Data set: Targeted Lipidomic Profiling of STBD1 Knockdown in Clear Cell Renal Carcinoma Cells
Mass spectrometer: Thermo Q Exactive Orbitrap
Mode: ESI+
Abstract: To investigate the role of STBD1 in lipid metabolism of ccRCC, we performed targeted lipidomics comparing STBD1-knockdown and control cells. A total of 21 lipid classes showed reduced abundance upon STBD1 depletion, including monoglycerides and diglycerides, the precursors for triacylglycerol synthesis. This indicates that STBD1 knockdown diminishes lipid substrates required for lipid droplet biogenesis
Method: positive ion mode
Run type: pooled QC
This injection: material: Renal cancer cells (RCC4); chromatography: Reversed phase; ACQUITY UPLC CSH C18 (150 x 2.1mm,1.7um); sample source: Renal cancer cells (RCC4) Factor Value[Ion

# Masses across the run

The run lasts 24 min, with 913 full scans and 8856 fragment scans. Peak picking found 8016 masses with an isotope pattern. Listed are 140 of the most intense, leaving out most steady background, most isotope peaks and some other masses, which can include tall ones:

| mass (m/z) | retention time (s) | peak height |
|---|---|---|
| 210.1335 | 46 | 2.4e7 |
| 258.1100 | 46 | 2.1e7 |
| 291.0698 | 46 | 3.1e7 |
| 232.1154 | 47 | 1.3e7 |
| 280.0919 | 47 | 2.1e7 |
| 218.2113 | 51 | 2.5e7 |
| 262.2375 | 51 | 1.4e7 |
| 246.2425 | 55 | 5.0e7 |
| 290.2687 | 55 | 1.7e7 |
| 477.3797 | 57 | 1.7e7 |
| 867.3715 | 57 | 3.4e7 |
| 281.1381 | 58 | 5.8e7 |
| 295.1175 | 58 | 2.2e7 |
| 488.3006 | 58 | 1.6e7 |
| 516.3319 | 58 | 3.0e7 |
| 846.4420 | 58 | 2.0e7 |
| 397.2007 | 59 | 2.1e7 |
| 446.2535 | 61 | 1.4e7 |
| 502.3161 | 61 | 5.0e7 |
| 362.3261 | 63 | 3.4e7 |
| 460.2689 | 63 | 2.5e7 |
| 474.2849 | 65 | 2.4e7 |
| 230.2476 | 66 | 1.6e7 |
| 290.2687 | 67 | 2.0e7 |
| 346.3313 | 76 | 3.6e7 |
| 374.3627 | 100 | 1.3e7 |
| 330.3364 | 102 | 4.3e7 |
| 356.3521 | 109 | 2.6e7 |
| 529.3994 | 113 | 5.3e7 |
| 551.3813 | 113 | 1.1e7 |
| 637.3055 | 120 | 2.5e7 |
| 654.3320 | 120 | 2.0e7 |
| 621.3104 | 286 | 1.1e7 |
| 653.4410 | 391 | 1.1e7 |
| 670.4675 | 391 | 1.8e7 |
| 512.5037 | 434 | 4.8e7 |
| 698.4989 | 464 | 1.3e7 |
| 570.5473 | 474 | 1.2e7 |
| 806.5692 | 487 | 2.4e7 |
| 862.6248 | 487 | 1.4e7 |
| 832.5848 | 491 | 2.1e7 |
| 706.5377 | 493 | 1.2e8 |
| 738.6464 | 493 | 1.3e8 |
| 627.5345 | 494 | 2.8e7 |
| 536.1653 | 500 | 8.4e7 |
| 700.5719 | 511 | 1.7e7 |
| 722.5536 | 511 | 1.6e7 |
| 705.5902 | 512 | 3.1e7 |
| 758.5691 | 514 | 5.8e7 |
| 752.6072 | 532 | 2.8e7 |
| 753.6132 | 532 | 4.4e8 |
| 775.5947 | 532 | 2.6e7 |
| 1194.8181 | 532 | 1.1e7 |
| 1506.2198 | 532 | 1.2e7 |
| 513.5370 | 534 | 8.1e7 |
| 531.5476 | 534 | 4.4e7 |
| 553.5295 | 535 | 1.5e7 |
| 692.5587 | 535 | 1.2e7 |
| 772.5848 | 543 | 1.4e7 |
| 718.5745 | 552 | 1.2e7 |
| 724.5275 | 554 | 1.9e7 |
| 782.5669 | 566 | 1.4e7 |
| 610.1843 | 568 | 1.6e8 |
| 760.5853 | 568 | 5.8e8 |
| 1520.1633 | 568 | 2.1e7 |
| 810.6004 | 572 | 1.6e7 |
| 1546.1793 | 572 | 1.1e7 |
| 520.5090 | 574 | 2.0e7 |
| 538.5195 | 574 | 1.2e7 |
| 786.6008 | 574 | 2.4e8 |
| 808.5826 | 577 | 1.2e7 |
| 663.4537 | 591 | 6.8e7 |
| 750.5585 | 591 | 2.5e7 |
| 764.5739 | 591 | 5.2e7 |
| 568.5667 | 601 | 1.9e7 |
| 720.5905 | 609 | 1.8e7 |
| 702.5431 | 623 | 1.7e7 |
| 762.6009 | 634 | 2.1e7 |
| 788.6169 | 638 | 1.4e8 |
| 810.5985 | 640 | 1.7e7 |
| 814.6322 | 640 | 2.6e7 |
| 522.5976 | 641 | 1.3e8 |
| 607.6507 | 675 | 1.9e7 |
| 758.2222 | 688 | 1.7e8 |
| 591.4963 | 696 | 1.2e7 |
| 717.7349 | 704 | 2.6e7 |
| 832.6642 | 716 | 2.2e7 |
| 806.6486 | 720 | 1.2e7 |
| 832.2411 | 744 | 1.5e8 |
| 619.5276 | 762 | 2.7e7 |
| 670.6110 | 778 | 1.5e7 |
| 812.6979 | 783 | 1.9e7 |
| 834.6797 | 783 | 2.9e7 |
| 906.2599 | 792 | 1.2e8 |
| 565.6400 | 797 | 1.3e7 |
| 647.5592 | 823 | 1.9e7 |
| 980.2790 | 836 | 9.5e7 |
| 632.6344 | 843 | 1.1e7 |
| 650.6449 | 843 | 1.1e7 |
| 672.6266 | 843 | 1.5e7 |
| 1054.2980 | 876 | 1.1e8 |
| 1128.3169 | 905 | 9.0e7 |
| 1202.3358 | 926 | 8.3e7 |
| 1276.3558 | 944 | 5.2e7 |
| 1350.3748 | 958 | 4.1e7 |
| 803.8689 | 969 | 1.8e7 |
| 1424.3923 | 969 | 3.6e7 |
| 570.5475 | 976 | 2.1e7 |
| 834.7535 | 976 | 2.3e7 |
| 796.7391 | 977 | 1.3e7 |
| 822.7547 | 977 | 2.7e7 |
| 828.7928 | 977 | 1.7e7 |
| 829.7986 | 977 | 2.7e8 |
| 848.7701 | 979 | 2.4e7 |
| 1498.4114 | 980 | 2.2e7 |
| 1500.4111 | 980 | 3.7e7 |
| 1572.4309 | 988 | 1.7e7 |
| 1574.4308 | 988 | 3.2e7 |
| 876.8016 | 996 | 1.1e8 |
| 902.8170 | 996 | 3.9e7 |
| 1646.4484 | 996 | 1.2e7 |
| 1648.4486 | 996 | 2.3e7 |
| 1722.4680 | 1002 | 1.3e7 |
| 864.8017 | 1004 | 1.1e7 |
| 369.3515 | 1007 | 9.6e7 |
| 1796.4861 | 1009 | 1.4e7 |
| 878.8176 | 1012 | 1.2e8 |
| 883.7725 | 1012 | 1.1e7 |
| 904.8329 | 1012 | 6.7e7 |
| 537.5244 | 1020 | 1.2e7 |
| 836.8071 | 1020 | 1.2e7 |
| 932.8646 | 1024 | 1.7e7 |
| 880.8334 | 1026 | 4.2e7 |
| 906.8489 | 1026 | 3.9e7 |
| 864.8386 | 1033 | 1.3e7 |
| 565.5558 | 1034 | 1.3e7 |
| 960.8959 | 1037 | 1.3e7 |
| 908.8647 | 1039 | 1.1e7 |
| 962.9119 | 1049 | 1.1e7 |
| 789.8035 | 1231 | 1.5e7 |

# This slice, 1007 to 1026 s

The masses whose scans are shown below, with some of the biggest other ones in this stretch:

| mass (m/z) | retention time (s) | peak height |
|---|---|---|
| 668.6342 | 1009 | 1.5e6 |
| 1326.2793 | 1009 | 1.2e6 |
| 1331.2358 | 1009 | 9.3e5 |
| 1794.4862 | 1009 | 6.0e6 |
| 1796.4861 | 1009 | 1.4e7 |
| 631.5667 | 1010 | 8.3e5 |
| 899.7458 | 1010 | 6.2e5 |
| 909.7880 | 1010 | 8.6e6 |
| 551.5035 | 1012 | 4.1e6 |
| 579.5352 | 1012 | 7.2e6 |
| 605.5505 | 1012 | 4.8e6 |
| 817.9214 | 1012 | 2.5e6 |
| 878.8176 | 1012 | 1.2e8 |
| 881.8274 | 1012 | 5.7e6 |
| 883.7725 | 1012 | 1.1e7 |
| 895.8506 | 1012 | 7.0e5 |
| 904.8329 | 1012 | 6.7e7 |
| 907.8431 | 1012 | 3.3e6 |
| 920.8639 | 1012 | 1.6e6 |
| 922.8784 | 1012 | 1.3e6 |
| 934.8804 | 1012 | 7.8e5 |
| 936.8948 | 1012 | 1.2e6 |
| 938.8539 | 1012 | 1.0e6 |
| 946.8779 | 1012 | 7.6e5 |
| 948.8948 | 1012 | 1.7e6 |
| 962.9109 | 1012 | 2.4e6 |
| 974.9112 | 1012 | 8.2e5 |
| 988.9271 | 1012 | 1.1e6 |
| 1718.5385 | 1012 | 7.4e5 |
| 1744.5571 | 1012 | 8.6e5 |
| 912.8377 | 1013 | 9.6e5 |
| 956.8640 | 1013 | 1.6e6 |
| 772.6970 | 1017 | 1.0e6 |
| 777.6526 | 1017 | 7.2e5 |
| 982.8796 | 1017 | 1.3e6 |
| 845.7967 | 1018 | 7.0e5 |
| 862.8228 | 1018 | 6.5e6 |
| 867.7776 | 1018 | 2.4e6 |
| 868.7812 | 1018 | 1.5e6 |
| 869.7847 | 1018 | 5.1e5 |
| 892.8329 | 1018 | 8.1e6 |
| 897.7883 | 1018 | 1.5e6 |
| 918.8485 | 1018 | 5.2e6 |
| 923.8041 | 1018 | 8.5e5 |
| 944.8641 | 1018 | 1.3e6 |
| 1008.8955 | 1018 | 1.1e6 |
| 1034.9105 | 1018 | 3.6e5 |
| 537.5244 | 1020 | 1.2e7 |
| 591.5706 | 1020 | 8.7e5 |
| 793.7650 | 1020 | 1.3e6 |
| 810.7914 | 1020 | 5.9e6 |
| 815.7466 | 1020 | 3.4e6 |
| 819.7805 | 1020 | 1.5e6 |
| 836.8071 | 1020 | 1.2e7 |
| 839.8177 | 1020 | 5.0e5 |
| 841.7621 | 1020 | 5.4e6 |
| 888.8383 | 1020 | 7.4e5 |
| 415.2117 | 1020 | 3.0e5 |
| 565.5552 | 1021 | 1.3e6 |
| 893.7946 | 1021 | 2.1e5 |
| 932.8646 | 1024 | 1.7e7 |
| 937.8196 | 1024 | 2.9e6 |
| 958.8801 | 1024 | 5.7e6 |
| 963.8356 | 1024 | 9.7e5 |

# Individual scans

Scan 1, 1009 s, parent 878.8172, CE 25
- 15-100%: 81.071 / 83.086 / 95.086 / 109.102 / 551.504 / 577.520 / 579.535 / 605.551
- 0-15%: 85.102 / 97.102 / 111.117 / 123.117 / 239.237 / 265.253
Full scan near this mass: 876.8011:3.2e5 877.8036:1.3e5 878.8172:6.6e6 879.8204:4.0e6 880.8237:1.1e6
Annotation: Level 3: TG 52:1 | C55H104O6 | [M+NH4]+. Sum composition; the individual chains are not resolved.
Annotated peaks:
- 81.071 C6H9+
- 83.086 C6H11+
- 85.102 C6H13+
- 95.086 C7H11+
- 97.102 C7H13+
- 109.102 C8H13+
- 111.117 C8H15+
- 123.117 C9H15+

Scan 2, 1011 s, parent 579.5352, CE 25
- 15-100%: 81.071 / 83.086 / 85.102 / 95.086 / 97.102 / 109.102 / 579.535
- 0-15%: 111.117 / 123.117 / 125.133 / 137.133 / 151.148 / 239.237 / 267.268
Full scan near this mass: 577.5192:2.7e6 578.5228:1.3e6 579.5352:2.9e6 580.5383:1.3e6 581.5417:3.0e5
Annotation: Composition C37H71O4+; not identified further. Estimated probability 0.99. Likely class: Glycerolipids.
Annotated peaks:
- 81.071 C6H9+
- 83.086 C6H11+
- 85.102 C6H13+
- 95.086 C7H11+
- 97.102 C7H13+
- 109.102 C8H13+
- 111.117 C8H15+
- 123.117 C9H15+
- 125.133 C9H17+
- 137.133 C10H17+
- 151.148 C11H19+
- 239.237 C16H31O+
- 579.535 precursor

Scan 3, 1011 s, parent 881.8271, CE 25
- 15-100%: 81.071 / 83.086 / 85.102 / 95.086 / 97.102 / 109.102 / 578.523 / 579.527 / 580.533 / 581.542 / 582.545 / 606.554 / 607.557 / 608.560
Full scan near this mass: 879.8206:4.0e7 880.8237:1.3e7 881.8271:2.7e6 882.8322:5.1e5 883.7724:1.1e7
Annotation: Composition C54H109N2O6+; not identified further. Another ion of the same compound would help confirm this. Estimated probability 0.94.
Annotated peaks:
- 81.071 C6H9+
- 83.086 C6H11+
- 85.102 C6H13+
- 95.086 C7H11+
- 97.102 C7H13+
- 109.102 C8H13+
- 580.533 C36H70NO4+

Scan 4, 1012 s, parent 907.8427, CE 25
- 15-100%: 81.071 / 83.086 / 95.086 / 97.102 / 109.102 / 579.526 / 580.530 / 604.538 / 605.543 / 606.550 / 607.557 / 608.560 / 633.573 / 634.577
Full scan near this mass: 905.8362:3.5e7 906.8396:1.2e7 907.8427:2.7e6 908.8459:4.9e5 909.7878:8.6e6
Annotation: Composition C56H111N2O6+; not identified further. Another ion of the same compound would help confirm this. Estimated probability 0.95.
Annotated peaks:
- 81.071 C6H9+
- 83.086 C6H11+
- 95.086 C7H11+
- 97.102 C7H13+
- 109.102 C8H13+
- 606.550 C38H72NO4+
- 633.573 C40H75NO4+•

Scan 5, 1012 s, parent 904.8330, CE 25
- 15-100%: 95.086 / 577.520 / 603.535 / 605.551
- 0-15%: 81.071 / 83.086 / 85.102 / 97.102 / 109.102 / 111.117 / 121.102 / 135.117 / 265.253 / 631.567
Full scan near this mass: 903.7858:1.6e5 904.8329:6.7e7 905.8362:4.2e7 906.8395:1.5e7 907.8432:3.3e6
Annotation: Level 3: TG 54:2 | C57H106O6 | [M+NH4]+.
Annotated peaks:
- 81.071 C6H9+
- 83.086 C6H11+
- 85.102 C6H13+
- 95.086 C7H11+
- 97.102 C7H13+
- 109.102 C8H13+
- 111.117 C8H15+
- 121.102 C9H13+
- 135.117 C10H15+

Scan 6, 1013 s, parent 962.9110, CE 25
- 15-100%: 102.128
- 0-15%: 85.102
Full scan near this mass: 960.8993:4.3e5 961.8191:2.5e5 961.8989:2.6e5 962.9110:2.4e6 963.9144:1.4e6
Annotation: Composition C61H120NO6+; not identified further. Estimated probability 0.99. Likely class: Glycerolipids.
Annotated peaks:
- 85.102 C6H13+

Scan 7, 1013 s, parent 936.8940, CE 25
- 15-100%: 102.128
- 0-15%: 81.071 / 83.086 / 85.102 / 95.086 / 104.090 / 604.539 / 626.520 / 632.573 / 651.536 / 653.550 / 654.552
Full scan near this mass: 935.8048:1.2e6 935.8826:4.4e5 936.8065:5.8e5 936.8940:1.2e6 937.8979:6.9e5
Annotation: Small ions: 102.128 C6H16N+, 85.102 C6H13+.

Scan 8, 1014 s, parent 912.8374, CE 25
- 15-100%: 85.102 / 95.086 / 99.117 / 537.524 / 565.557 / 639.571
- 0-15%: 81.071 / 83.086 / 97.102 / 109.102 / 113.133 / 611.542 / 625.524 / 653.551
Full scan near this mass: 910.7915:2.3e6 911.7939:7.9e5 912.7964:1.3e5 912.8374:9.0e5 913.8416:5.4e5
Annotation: Ion C59H110NO5+, likely [M+NH4]+ of C59H106O5; structure open. Estimated probability 0.90. Likely class: Glycerolipids.
Annotated peaks:
- 81.071 C6H9+
- 83.086 C6H11+
- 85.102 C6H13+
- 95.086 C7H11+
- 97.102 C7H13+
- 99.117 C7H15+
- 109.102 C8H13+
- 113.133 C8H17+
- 565.557 C37H73O3+
- 611.542 C41H71O3+

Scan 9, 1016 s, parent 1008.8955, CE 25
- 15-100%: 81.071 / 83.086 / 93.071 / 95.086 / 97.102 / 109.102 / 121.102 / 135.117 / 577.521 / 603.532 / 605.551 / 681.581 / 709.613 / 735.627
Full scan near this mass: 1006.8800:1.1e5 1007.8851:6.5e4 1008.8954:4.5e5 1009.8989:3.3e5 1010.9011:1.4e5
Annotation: Composition C65H118NO6+; not identified further. Estimated probability 0.99. Likely class: Glycerolipids.
Annotated peaks:
- 81.071 C6H9+
- 83.086 C6H11+
- 93.071 C7H9+
- 95.086 C7H11+
- 97.102 C7H13+
- 109.102 C8H13+
- 121.102 C9H13+
- 135.117 C10H15+
- 577.521 C37H69O4+

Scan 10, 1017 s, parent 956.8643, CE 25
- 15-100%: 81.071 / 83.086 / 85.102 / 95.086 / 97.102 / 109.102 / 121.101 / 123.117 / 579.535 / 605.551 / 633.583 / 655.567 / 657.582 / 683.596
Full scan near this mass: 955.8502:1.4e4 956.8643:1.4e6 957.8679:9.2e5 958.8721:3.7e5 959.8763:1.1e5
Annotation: Ion formula probably C59H115NNaO6+. Another ion of the same compound would help confirm this. Estimated probability 0.80.
Annotated peaks:
- 81.071 C6H9+
- 83.086 C6H11+
- 85.102 C6H13+
- 95.086 C7H11+
- 97.102 C7H13+
- 109.102 C8H13+
- 121.101 C9H13+
- 123.117 C9H15+
- 579.535 C35H72NaO4+
- 655.567 C41H76NaO4+
- 657.582 C41H78NaO4+
- 683.596 C43H80NaO4+

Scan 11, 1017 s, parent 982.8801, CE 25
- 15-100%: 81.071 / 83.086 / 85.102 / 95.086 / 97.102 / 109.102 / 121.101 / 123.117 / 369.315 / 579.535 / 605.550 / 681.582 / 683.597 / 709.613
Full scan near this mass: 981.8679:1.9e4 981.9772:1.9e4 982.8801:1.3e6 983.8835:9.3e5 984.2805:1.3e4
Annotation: Level 3: TG 60:5 | C63H112O6 | [M+NH4]+. Only the total of carbons and double bonds is known.
Annotated peaks:
- 81.071 C6H9+
- 83.086 C6H11+
- 85.102 C6H13+
- 95.086 C7H11+
- 97.102 C7H13+
- 109.102 C8H13+
- 121.101 C9H13+
- 123.117 C9H15+

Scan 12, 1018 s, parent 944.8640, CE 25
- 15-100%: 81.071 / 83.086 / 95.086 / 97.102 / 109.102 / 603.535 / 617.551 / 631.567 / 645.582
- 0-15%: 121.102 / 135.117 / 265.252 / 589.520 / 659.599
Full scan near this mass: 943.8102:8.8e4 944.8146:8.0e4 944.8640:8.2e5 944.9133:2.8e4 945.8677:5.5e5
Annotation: Level 3: TG 57:3 | C60H110O6 | [M+NH4]+.
Annotated peaks:
- 81.071 C6H9+
- 83.086 C6H11+
- 95.086 C7H11+
- 97.102 C7H13+
- 109.102 C8H13+
- 121.102 C9H13+
- 135.117 C10H15+
- 631.567 C41H75O4+
- 659.599 C43H79O4+

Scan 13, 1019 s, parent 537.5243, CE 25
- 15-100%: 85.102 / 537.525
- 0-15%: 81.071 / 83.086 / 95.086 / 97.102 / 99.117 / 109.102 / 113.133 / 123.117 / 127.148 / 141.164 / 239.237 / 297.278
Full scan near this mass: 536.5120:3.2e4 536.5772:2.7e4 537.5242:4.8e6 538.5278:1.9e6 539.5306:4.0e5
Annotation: The ion is best explained as C35H69O3+.
Annotated peaks:
- 81.071 C6H9+
- 83.086 C6H11+
- 85.102 C6H13+
- 95.086 C7H11+
- 97.102 C7H13+
- 99.117 C7H15+
- 113.133 C8H17+
- 537.525 precursor

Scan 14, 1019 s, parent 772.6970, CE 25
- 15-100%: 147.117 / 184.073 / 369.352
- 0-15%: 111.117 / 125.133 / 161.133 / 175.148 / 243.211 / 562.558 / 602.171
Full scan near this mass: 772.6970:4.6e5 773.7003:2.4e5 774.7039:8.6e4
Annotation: Composition C53H90NO2+; not identified further.

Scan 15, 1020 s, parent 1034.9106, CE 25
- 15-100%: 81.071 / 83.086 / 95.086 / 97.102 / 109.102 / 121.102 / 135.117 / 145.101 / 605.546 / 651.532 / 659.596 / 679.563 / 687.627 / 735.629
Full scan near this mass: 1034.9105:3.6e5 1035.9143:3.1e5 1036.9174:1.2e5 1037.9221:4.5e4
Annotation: Ion C67H120NO6+, likely [M+NH4]+ of C67H116O6; structure open. Estimated probability 0.91.
Annotated peaks:
- 81.071 C6H9+
- 83.086 C6H11+
- 95.086 C7H11+
- 97.102 C7H13+
- 109.102 C8H13+
- 121.102 C9H13+
- 135.117 C10H15+
- 145.101 C11H13+

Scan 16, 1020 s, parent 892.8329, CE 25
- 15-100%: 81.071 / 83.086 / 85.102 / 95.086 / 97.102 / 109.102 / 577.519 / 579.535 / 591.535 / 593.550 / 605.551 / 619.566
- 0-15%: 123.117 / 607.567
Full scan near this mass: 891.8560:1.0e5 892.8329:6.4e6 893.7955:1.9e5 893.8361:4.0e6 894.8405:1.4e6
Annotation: Lipid: TG 53:1 (C56H106O6, [M+NH4]+).
Annotated peaks:
- 81.071 C6H9+
- 83.086 C6H11+
- 85.102 C6H13+
- 95.086 C7H11+
- 97.102 C7H13+
- 109.102 C8H13+
- 123.117 C9H15+

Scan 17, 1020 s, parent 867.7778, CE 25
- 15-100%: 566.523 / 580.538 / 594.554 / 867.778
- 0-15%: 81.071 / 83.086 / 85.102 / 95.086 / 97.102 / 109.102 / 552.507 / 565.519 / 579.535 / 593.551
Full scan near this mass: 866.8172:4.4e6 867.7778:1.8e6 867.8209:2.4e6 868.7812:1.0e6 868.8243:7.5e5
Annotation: Composition C55H104NaO5+; not identified further. Another ion of the same compound would help confirm this. Estimated probability 0.97. The spectrum may be mixed.
Annotated peaks:
- 81.071 C6H9+
- 83.086 C6H11+
- 85.102 C6H13+
- 95.086 C7H11+
- 97.102 C7H13+
- 109.102 C8H13+
- 565.519 C34H70NaO4+
- 579.535 C35H72NaO4+
- 593.551 C36H74NaO4+
- 867.778 precursor

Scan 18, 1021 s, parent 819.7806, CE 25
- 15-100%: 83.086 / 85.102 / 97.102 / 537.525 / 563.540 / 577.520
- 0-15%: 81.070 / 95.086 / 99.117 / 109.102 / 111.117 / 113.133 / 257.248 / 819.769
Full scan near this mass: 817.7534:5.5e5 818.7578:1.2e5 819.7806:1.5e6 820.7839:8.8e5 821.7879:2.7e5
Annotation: Ion C53H103O5+, likely [M+H]+ of C53H102O5; structure open. Estimated probability 0.99. Likely class: Glycerolipids.
Annotated peaks:
- 81.070 C6H9+
- 83.086 C6H11+
- 85.102 C6H13+
- 95.086 C7H11+
- 97.102 C7H13+
- 99.117 C7H15+
- 109.102 C8H13+
- 111.117 C8H15+
- 113.133 C8H17+
- 257.248 C16H33O2+
- 563.540 C37H71O3+
- 577.520 C37H69O4+

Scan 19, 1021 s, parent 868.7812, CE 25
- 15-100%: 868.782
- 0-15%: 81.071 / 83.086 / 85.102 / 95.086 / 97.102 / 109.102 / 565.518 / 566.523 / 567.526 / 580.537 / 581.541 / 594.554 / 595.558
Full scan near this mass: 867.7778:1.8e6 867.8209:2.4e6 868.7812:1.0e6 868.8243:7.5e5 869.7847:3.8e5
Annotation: Small ions: 109.102 C8H13+, 97.102 C7H13+, 95.086 C7H11+, 85.102 C6H13+, 83.086 C6H11+, 81.071 C6H9+.

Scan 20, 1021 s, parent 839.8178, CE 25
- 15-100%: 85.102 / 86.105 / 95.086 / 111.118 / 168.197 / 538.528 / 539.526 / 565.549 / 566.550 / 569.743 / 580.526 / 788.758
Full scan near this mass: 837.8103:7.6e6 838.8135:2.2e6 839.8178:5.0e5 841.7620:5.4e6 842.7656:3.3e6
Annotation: Small ions: 111.118 C8H15+, 95.086 C7H11+, 85.102 C6H13+.

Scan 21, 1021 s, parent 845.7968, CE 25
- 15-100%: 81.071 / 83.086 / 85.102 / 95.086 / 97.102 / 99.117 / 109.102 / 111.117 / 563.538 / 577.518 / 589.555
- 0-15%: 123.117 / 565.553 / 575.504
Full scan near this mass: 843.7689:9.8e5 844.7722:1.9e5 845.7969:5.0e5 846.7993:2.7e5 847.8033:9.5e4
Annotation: Comes out with scan 17, and the two masses fit one molecule, C55H104O5, as [M+Na]+ there and [M+H]+ here. That would make the ion C55H105O5+.
Annotated peaks:
- 81.071 C6H9+
- 83.086 C6H11+
- 85.102 C6H13+
- 95.086 C7H11+
- 97.102 C7H13+
- 99.117 C7H15+
- 109.102 C8H13+
- 111.117 C8H15+
- 123.117 C9H15+

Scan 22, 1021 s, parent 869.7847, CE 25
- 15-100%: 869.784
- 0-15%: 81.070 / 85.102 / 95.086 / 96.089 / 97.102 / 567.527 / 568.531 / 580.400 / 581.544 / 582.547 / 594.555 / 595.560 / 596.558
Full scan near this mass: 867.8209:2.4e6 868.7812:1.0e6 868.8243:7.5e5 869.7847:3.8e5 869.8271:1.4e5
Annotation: Small ions: 97.102 C7H13+, 95.086 C7H11+, 85.102 C6H13+, 81.070 C6H9+.

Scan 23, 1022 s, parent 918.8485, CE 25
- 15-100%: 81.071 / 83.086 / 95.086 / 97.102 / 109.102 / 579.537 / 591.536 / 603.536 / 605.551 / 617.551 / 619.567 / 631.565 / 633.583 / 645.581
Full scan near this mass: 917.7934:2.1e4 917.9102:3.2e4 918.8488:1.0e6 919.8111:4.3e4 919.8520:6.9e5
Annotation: Level 3: TG 55:2 | C58H108O6 | [M+NH4]+. Only the total of carbons and double bonds is known.
Annotated peaks:
- 81.071 C6H9+
- 83.086 C6H11+
- 95.086 C7H11+
- 97.102 C7H13+
- 109.102 C8H13+
- 579.537 C37H71O4+
- 591.536 C38H71O4+
- 603.536 C39H71O4+
- 605.551 C39H73O4+
- 619.567 C40H75O4+
- 633.583 C41H77O4+

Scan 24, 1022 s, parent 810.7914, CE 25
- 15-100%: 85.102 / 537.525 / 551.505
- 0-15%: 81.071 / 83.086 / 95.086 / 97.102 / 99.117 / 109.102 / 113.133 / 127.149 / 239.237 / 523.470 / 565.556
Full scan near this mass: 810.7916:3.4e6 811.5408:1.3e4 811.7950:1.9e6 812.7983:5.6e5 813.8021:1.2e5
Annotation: Lipid TG O-48:0 (C51H100O5, [M+NH4]+), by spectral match.
Annotated peaks:
- 83.086 C6H11+
- 85.102 C6H13+
- 95.086 C7H11+
- 99.117 C7H15+
- 109.102 C8H13+
- 113.133 C8H17+
- 127.149 C9H19+
- 537.525 C35H69O3+

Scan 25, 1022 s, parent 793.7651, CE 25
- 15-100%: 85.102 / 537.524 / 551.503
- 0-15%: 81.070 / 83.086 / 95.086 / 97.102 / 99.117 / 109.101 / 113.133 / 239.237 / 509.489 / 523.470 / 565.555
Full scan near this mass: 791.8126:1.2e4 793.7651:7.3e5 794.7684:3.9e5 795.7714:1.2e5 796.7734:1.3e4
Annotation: Appears at about the same time as scan 24, and together they fit one molecule, C51H100O5, as [M+NH4]+ there and [M+H]+ here. The ion is then C51H101O5+.

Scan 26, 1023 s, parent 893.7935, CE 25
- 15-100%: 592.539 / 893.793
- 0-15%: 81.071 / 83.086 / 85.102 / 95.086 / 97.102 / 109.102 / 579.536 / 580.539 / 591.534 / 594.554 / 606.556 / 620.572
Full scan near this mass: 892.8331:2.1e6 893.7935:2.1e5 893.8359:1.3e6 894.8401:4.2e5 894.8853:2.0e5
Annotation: Composition C57H106NaO5+; not identified further. Another ion of the same compound would help confirm this. Estimated probability 0.95. The spectrum may be mixed.
Annotated peaks:
- 81.071 C6H9+
- 83.086 C6H11+
- 85.102 C6H13+
- 95.086 C7H11+
- 97.102 C7H13+
- 109.102 C8H13+
- 591.534 C36H72NaO4+
- 893.793 precursor

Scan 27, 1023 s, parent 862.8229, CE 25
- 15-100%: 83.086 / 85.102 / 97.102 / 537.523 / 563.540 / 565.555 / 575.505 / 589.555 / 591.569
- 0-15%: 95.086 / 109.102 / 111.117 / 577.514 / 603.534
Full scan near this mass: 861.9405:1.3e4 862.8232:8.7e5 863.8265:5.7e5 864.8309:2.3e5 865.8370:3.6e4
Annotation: Appears at about the same time as scan 21, and the two masses fit one molecule, C55H104O5, as [M+H]+ there and [M+NH4]+ here. That would make the ion C55H108NO5+.

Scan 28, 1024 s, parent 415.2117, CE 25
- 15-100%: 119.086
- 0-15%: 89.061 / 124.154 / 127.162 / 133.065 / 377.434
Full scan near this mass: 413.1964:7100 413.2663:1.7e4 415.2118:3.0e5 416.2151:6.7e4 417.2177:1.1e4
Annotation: Ion formula probably C24H31O6+. Estimated probability 0.69.
Possible structures for C24H30O6 [M+H]+ (probability):
- 0.11 Dimethyldibenzylidene sorbitol, Cc1ccc(C2OC3COC(c4ccc(C)c(C)c4)OC3C(C(O)CO)O2)cc1C
- 0.07 CCc1ccc(C2OC3COC(c4ccc(CC)cc4)OC3C(C(O)CO)O2)cc1
- 0.82 other
Annotated peaks:
- 119.086 C9H11+

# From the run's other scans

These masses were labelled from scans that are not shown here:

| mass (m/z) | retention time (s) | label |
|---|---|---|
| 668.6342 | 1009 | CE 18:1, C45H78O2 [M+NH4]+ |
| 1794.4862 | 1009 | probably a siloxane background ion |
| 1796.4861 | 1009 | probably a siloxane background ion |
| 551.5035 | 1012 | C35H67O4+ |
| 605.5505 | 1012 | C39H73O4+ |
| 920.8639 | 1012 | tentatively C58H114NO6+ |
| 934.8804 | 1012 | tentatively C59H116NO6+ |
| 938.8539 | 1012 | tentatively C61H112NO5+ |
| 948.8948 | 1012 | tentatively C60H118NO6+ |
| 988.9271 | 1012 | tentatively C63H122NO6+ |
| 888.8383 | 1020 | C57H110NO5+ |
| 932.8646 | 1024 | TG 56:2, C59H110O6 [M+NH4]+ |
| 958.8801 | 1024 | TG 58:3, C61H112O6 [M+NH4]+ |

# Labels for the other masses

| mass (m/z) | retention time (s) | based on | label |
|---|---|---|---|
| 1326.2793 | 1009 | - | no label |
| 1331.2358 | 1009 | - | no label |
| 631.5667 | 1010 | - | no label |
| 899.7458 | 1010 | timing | probably [M+K]+ of the molecule that gives 878.8176 (TG 52:1) |
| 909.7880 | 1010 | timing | probably [M+Na]+ of the molecule that gives 904.8329 (TG 54:2) |
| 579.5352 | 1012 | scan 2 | C37H71O4+ |
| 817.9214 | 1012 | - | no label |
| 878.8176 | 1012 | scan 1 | TG 52:1, C55H104O6 [M+NH4]+ |
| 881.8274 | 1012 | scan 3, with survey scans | probably an isotope peak of 878.8176, and not the ion that its scan alone suggests |
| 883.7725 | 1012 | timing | probably [M+Na]+ of the molecule that gives 878.8176 (TG 52:1) |
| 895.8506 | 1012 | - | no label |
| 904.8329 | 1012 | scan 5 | TG 54:2, C57H106O6 [M+NH4]+ |
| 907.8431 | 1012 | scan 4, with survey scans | probably an isotope peak of 904.8329, and not the ion that its scan alone suggests |
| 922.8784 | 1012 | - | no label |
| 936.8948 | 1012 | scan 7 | no label |
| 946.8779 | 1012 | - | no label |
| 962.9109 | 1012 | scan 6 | C61H120NO6+ |
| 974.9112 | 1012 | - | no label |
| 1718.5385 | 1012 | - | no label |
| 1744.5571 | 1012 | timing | probably [2M+Na]+ of the molecule that gives 878.8176 (TG 52:1) |
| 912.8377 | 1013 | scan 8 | probably C59H106O5 [M+NH4]+ |
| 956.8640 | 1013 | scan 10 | tentatively C59H115NNaO6+ |
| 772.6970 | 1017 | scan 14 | probably C53H90NO2+ |
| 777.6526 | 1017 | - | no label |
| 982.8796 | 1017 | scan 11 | TG 60:5, C63H112O6 [M+NH4]+ |
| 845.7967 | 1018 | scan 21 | probably C55H104O5 [M+H]+ |
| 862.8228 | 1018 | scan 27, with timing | probably [M+NH4]+ of the molecule that gives 845.7967 (C55H104O5) |
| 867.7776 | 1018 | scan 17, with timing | probably [M+Na]+ of the molecule that gives 845.7967 (C55H104O5) |
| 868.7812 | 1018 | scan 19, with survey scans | probably an isotope peak of 867.7776 |
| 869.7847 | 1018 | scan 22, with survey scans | probably an isotope peak of 867.7776 |
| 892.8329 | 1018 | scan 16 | TG 53:1, C56H106O6 [M+NH4]+ |
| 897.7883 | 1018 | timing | probably [M+Na]+ of the molecule that gives 892.8329 (TG 53:1) |
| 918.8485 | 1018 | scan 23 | TG 55:2, C58H108O6 [M+NH4]+ |
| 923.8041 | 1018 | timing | probably [M+Na]+ of the molecule that gives 918.8485 (TG 55:2) |
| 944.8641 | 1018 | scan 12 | TG 57:3, C60H110O6 [M+NH4]+ |
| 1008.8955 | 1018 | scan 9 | C65H118NO6+ |
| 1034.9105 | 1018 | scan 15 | probably C67H116O6 [M+NH4]+ |
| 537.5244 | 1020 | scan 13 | C35H69O3+ |
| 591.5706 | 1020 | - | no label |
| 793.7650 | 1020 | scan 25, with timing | probably [M+H]+ of the molecule that gives 810.7914 (putatively TG O-48:0) |
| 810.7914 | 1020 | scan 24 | putatively TG O-48:0, C51H100O5 [M+NH4]+ |
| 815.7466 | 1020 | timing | probably [M+Na]+ of the molecule that gives 810.7914 (putatively TG O-48:0) |
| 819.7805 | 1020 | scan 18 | probably C53H102O5 [M+H]+ |
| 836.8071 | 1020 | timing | probably [M+NH4]+ of the molecule that gives 819.7805 (C53H102O5) |
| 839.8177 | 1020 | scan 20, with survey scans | probably an isotope peak of 836.8071 |
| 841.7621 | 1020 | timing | probably [M+Na]+ of the molecule that gives 819.7805 (C53H102O5) |
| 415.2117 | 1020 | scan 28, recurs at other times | tentatively C24H31O6+ (perhaps background, or a peak's tail) |
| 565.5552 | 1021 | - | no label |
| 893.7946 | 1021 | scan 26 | probably C57H106NaO5+ (the spectrum may be mixed) |
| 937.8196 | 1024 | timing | probably [M+Na]+ of the molecule that gives 932.8646 (TG 56:2) |
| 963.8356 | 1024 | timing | probably [M+Na]+ of the molecule that gives 958.8801 (TG 58:3) |

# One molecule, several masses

- At 1012 s, 4 masses probably come from one molecule, TG 52:1 (C55H104O6): 878.8176 [M+NH4]+, 883.7725 [M+Na]+, 899.7458 [M+K]+ and 1744.5571 [2M+Na]+.
- At 1012 s, 2 masses probably come from one molecule, TG 54:2 (C57H106O6): 904.8329 [M+NH4]+ and 909.7880 [M+Na]+.
- At 1018 s, 2 masses probably come from one molecule, TG 53:1 (C56H106O6): 892.8329 [M+NH4]+ and 897.7883 [M+Na]+.
- At 1018 s, 2 masses probably come from one molecule, TG 55:2 (C58H108O6): 918.8485 [M+NH4]+ and 923.8041 [M+Na]+.
- At 1018 s, 3 masses probably come from one molecule, C55H104O5: 845.7967 [M+H]+, 867.7776 [M+Na]+ and 862.8228 [M+NH4]+.
- At 1020 s, 3 masses probably come from one molecule, putatively TG O-48:0 (C51H100O5): 810.7914 [M+NH4]+, 793.7650 [M+H]+ and 815.7466 [M+Na]+.
- At 1020 s, 3 masses probably come from one molecule, C53H102O5: 819.7805 [M+H]+, 841.7621 [M+Na]+ and 836.8071 [M+NH4]+.
- At 1024 s, 2 masses probably come from one molecule, TG 56:2 (C59H110O6): 932.8646 [M+NH4]+ and 937.8196 [M+Na]+.
- At 1024 s, 2 masses probably come from one molecule, TG 58:3 (C61H112O6): 958.8801 [M+NH4]+ and 963.8356 [M+Na]+.